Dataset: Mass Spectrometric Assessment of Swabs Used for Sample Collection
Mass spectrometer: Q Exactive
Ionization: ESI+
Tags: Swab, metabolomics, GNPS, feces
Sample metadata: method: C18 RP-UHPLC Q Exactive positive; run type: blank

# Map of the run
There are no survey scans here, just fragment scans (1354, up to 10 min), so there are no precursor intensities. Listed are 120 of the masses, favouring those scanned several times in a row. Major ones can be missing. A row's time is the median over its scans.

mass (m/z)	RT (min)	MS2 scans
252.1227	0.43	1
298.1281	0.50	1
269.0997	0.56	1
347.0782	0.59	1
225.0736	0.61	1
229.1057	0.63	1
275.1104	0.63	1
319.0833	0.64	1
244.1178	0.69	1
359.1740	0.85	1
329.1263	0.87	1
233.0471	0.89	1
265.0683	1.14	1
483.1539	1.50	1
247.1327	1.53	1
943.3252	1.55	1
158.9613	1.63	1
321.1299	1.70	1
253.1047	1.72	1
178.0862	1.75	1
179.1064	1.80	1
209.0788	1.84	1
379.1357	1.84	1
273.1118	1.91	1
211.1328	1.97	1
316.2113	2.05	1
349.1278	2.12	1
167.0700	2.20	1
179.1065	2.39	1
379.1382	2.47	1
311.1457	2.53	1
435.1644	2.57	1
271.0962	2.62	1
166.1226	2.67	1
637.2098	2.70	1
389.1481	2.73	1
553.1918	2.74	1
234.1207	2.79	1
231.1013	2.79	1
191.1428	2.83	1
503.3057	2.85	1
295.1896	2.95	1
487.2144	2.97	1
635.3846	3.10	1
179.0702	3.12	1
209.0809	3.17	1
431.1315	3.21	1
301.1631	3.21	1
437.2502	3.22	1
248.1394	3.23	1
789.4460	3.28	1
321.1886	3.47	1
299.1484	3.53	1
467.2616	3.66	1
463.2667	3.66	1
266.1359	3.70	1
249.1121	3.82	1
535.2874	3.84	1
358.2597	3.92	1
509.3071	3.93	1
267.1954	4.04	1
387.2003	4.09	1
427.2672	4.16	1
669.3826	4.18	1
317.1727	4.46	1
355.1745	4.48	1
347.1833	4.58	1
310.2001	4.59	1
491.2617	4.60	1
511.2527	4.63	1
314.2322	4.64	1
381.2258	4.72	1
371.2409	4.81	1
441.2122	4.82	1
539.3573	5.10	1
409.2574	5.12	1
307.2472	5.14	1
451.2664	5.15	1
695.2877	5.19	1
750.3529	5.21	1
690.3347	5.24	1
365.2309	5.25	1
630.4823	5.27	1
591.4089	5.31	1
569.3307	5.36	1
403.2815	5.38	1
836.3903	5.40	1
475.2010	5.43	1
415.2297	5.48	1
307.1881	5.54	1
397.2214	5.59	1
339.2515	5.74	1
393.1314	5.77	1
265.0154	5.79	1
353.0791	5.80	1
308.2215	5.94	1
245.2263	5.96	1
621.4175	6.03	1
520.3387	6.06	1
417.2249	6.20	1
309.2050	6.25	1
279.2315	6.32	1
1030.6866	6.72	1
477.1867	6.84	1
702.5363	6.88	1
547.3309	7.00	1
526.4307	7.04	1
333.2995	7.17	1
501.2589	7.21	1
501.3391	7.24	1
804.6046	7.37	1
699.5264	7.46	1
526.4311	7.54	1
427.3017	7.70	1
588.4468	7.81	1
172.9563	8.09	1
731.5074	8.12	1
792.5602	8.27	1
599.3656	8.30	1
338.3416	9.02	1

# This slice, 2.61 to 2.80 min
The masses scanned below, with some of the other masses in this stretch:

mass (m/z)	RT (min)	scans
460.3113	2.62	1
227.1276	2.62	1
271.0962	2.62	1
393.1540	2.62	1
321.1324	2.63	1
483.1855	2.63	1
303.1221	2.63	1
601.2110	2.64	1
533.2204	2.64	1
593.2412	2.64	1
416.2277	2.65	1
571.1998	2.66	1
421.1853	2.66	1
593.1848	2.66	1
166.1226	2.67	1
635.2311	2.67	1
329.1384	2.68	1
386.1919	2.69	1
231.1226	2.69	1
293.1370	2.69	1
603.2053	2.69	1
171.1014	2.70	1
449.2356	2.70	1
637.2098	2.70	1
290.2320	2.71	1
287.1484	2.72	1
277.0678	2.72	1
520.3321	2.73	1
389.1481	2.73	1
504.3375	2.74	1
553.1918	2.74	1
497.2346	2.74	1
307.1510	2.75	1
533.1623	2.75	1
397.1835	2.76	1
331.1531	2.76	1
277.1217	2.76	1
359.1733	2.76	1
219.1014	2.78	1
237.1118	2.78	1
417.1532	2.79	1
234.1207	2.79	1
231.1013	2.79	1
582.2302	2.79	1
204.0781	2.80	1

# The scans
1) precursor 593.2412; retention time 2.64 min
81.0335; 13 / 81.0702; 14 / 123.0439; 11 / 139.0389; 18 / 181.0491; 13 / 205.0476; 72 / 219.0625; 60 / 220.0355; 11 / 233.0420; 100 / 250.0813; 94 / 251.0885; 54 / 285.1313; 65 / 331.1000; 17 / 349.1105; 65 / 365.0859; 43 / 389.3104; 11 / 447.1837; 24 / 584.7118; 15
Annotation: Losses from the precursor: C6H10O4 to 447.1837. Fragments with one fitting formula: 139.0389 C7H7O3+, 123.0439 C7H7O2+, 81.0702 C6H9+, 81.0335 C5H5O+.

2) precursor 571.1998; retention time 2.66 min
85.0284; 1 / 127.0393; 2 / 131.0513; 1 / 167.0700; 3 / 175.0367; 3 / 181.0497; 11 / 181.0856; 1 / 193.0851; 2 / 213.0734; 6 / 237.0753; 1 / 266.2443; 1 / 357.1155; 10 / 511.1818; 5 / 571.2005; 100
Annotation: C24H36NaO14+; most likely C24H36O14 as [M+Na]+. No structure assigned. (p = 0.79)

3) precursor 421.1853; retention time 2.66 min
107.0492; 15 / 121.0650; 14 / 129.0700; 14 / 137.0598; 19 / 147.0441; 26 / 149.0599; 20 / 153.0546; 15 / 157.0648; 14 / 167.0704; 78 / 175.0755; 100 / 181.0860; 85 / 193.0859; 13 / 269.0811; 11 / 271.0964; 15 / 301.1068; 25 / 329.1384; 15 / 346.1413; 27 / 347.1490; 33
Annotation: C22H29O8+; most likely C22H28O8 as [M+H]+. No structure assigned. (p = 0.84)

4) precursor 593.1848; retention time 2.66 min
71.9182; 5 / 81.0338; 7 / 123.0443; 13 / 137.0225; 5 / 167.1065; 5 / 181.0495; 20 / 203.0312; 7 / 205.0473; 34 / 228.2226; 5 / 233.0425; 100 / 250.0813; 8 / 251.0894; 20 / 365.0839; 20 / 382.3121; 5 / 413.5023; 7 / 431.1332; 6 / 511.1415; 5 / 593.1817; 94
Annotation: Assigned product ions: 365.0839 C15H18NaO9+, 251.0894 C11H16NaO5+, 233.0425 C10H10NaO5+, 205.0473 C9H10NaO4+, 181.0495 C9H9O4+, 123.0443 C7H7O2+. C26H34NaO14+; most likely C26H34O14 as [M+Na]+. No structure assigned. (p = 0.73)

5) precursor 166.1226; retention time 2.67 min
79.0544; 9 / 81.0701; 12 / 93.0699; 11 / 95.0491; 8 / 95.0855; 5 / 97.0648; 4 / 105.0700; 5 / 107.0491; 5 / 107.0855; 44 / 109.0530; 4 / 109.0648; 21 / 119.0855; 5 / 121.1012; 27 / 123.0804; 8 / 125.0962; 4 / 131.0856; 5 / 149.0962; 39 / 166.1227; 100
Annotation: Composition C10H16NO+; not identified further. (p = 1.00)

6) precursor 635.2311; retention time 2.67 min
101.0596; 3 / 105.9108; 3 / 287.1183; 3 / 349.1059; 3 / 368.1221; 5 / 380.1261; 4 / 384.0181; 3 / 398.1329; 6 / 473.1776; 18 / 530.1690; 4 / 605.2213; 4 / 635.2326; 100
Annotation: Losses from the precursor: CH2O to 605.2213, C6H10O5 to 473.1776. Fragments with one fitting formula: 101.0596 C5H9O2+.

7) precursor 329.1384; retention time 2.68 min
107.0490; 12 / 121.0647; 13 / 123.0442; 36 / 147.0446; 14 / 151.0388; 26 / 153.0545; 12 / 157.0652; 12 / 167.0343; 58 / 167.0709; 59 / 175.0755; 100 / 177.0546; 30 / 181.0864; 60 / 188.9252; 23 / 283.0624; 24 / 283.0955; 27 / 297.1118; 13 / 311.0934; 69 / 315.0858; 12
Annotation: Tentative composition C19H21O5+. Another ion of the same compound would help confirm this. (p = 0.57)

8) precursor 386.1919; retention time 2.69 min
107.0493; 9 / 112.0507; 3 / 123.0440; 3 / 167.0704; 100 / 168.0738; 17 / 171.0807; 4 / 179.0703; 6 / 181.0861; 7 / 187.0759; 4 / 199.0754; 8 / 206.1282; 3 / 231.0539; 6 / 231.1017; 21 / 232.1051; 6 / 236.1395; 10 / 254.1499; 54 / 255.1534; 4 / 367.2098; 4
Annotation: C17H28N3O7+; most likely C17H27N3O7 as [M+H]+. No structure assigned. This scan alone may not settle the call. (p = 0.91)

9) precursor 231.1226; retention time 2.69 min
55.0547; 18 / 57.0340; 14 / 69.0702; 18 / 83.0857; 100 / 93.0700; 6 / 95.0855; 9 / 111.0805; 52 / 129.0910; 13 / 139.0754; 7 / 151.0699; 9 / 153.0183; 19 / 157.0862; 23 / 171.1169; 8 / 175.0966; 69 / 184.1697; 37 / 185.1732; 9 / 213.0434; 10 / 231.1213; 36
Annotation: Assigned product ions: 175.0966 C8H15O4+, 111.0805 C7H11O+, 83.0857 C6H11+. Composition C11H19O5+; not identified further. (p = 0.99).
Candidates for C11H18O5 [M+H]+, with the chance of each: 8-(oxiran-2-ylmethoxy)-8-oxooctanoic acid, O=C(O)CCCCCCC(=O)OCC1CO1 0.23 | not listed 0.77

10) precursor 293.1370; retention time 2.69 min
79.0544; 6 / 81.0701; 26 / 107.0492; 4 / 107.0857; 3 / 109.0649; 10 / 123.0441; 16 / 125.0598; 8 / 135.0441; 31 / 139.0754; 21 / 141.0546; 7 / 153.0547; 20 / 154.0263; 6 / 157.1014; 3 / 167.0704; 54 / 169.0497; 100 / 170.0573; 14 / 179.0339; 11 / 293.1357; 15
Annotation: Tentative composition C14H22NaO5+. Another ion of the same compound would help confirm this. (p = 0.53)

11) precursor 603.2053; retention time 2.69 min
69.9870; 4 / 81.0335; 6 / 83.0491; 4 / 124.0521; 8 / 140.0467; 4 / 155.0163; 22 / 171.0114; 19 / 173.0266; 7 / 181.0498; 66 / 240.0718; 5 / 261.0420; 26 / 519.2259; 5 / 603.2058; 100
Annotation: Fragments with one fitting formula: 83.0491 C5H7O+, 81.0335 C5H5O+.

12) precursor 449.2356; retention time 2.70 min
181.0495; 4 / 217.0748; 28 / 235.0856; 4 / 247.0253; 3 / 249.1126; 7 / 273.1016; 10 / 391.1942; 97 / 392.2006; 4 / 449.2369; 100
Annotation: C19H38NaO10+; most likely C19H38O10 as [M+Na]+. No structure assigned. Another ion of the same compound would help confirm this. (p = 0.73)

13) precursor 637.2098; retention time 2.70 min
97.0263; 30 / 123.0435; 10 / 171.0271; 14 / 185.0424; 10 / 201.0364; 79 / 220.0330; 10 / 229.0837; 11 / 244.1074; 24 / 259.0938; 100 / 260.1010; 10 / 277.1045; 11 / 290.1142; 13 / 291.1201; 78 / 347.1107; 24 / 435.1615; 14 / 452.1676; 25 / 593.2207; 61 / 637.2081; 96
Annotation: C28H38NaO15+; most likely C28H38O15 as [M+Na]+. No structure assigned. (p = 0.85)

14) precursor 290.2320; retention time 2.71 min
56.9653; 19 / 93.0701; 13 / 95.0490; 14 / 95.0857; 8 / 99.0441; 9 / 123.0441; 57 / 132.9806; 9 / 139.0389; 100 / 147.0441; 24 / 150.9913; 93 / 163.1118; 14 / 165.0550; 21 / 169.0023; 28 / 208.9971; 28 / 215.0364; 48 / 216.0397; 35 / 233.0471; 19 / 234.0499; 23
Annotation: No annotation.

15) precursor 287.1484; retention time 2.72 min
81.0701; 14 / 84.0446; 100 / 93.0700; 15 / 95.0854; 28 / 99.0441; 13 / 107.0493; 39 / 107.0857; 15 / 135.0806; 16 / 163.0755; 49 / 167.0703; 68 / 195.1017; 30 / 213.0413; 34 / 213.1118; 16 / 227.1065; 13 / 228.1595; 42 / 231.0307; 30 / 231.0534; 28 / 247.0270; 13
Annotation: Peaks explained: 195.1017 C11H15O3+, 167.0703 C9H11O3+, 107.0493 C7H7O+. C14H23O6+; most likely C14H22O6 as [M+H]+. No structure assigned.

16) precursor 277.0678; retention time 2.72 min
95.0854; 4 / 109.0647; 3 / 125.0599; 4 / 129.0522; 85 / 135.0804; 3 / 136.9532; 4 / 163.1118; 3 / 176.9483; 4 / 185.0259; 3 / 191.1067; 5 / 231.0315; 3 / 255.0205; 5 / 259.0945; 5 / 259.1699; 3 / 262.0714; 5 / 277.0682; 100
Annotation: C12H14NaO6+; most likely C12H14O6 as [M+Na]+. No structure assigned. (p = 0.96) Likely class: Benzene and substituted derivatives.

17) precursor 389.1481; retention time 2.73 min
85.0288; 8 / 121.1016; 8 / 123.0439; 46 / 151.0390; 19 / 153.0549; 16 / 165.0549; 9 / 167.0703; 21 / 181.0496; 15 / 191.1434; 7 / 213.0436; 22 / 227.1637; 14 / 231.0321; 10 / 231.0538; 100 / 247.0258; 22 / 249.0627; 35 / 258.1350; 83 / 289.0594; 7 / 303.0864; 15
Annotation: Fragments with one fitting formula: 153.0549 C8H9O3+, 123.0439 C7H7O2+, 121.1016 C9H13+, 85.0288 C4H5O2+.

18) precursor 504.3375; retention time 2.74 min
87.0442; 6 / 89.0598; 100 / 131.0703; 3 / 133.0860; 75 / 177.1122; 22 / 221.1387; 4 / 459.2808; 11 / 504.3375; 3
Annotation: Tentatively CCOCCOCCOCCOCCOCCOCCOCCOCCOCCOCCO (C22H46O11, [M+NH4]+). (p = 0.64). Likely class: Organooxygen compounds.
Candidates for C22H46O11 [M+NH4]+, with the chance of each: CCOCCOCCOCCOCCOCCOCCOCCOCCOCCOCCO 0.64 | OCCOCCOCCOCCOCCCCOCCOCCOCCOCCOCCO 0.03 | not listed 0.33

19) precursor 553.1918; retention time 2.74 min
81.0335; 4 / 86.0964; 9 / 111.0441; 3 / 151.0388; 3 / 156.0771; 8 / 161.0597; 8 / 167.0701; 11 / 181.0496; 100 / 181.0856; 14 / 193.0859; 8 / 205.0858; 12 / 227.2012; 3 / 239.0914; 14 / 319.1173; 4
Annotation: Assigned ions: 239.0914 C12H15O5+, 181.0496 C9H9O4+. Composition C26H33O13+; not identified further. (p = 0.99)

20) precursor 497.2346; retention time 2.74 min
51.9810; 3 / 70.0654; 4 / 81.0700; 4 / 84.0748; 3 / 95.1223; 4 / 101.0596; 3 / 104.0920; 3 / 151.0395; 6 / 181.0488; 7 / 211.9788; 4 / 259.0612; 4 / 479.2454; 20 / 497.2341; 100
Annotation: Fragments with one fitting formula: 101.0596 C5H9O2+, 81.0700 C6H9+, 70.0654 C4H8N+. Often a marker: 70.0654 (proline immonium); isomers are possible.

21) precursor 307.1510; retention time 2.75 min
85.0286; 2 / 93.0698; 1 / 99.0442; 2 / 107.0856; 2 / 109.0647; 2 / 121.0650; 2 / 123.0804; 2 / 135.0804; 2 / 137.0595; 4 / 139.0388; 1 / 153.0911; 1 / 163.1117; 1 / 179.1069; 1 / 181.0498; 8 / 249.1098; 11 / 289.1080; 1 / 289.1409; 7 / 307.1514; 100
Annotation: C15H24NaO5+; most likely C15H24O5 as [M+Na]+. No structure assigned. (p = 0.97)

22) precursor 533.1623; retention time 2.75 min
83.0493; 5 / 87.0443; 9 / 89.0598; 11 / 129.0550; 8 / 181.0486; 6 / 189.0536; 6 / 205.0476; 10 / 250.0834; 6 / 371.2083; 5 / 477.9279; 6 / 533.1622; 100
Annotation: Tentative composition C24H30NaO12+. (p = 0.73)

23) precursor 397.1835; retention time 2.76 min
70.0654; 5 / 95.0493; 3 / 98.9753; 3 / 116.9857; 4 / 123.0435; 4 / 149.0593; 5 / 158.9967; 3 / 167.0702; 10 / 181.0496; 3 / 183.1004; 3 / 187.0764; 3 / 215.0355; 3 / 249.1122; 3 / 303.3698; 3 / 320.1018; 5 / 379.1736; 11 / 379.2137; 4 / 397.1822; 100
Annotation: Losses from the precursor: H2O to 379.1736. Fragments with one fitting formula: 95.0493 C6H7O+, 70.0654 C4H8N+. Often a marker: 70.0654 (proline immonium); isomers are possible.

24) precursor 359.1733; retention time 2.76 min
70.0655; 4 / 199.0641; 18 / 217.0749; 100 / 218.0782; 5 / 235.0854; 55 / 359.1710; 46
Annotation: Likely metal adduct ion. (p = 0.77)

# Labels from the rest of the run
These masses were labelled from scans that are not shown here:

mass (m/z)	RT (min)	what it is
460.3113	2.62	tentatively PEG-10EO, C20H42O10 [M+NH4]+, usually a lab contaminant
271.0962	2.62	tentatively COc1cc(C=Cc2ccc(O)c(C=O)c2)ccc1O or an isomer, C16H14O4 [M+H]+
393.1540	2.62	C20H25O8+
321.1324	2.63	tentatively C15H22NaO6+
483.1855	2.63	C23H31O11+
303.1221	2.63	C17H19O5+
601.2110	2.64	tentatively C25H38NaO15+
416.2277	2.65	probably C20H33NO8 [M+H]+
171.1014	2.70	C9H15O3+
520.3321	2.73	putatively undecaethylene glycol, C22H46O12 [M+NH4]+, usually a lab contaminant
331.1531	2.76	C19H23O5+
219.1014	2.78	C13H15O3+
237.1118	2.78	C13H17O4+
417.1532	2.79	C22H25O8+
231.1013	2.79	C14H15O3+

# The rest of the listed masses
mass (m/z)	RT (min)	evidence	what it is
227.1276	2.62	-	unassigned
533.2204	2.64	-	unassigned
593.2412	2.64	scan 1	unassigned
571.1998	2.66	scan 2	probably C24H36O14 [M+Na]+
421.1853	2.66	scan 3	probably C22H28O8 [M+H]+
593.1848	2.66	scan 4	probably C26H34O14 [M+Na]+
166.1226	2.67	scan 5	C10H16NO+
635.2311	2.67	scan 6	unassigned
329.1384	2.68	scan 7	tentatively C19H21O5+
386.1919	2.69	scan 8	probably C17H27N3O7 [M+H]+
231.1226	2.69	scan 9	C11H19O5+
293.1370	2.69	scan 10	tentatively C14H22NaO5+
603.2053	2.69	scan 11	unassigned
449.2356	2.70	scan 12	probably C19H38O10 [M+Na]+
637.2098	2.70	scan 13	probably C28H38O15 [M+Na]+
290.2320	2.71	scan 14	unassigned
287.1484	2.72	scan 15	probably C14H22O6 [M+H]+
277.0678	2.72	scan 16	probably C12H14O6 [M+Na]+
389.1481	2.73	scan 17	unassigned
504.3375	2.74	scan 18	tentatively CCOCCOCCOCCOCCOCCOCCOCCOCCOCCOCCO, C22H46O11 [M+NH4]+, usually a lab contaminant
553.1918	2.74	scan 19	C26H33O13+
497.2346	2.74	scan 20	unassigned
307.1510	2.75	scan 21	probably C15H24O5 [M+Na]+
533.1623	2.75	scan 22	tentatively C24H30NaO12+
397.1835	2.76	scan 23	unassigned
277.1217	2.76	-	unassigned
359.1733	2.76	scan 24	probably a metal adduct ion
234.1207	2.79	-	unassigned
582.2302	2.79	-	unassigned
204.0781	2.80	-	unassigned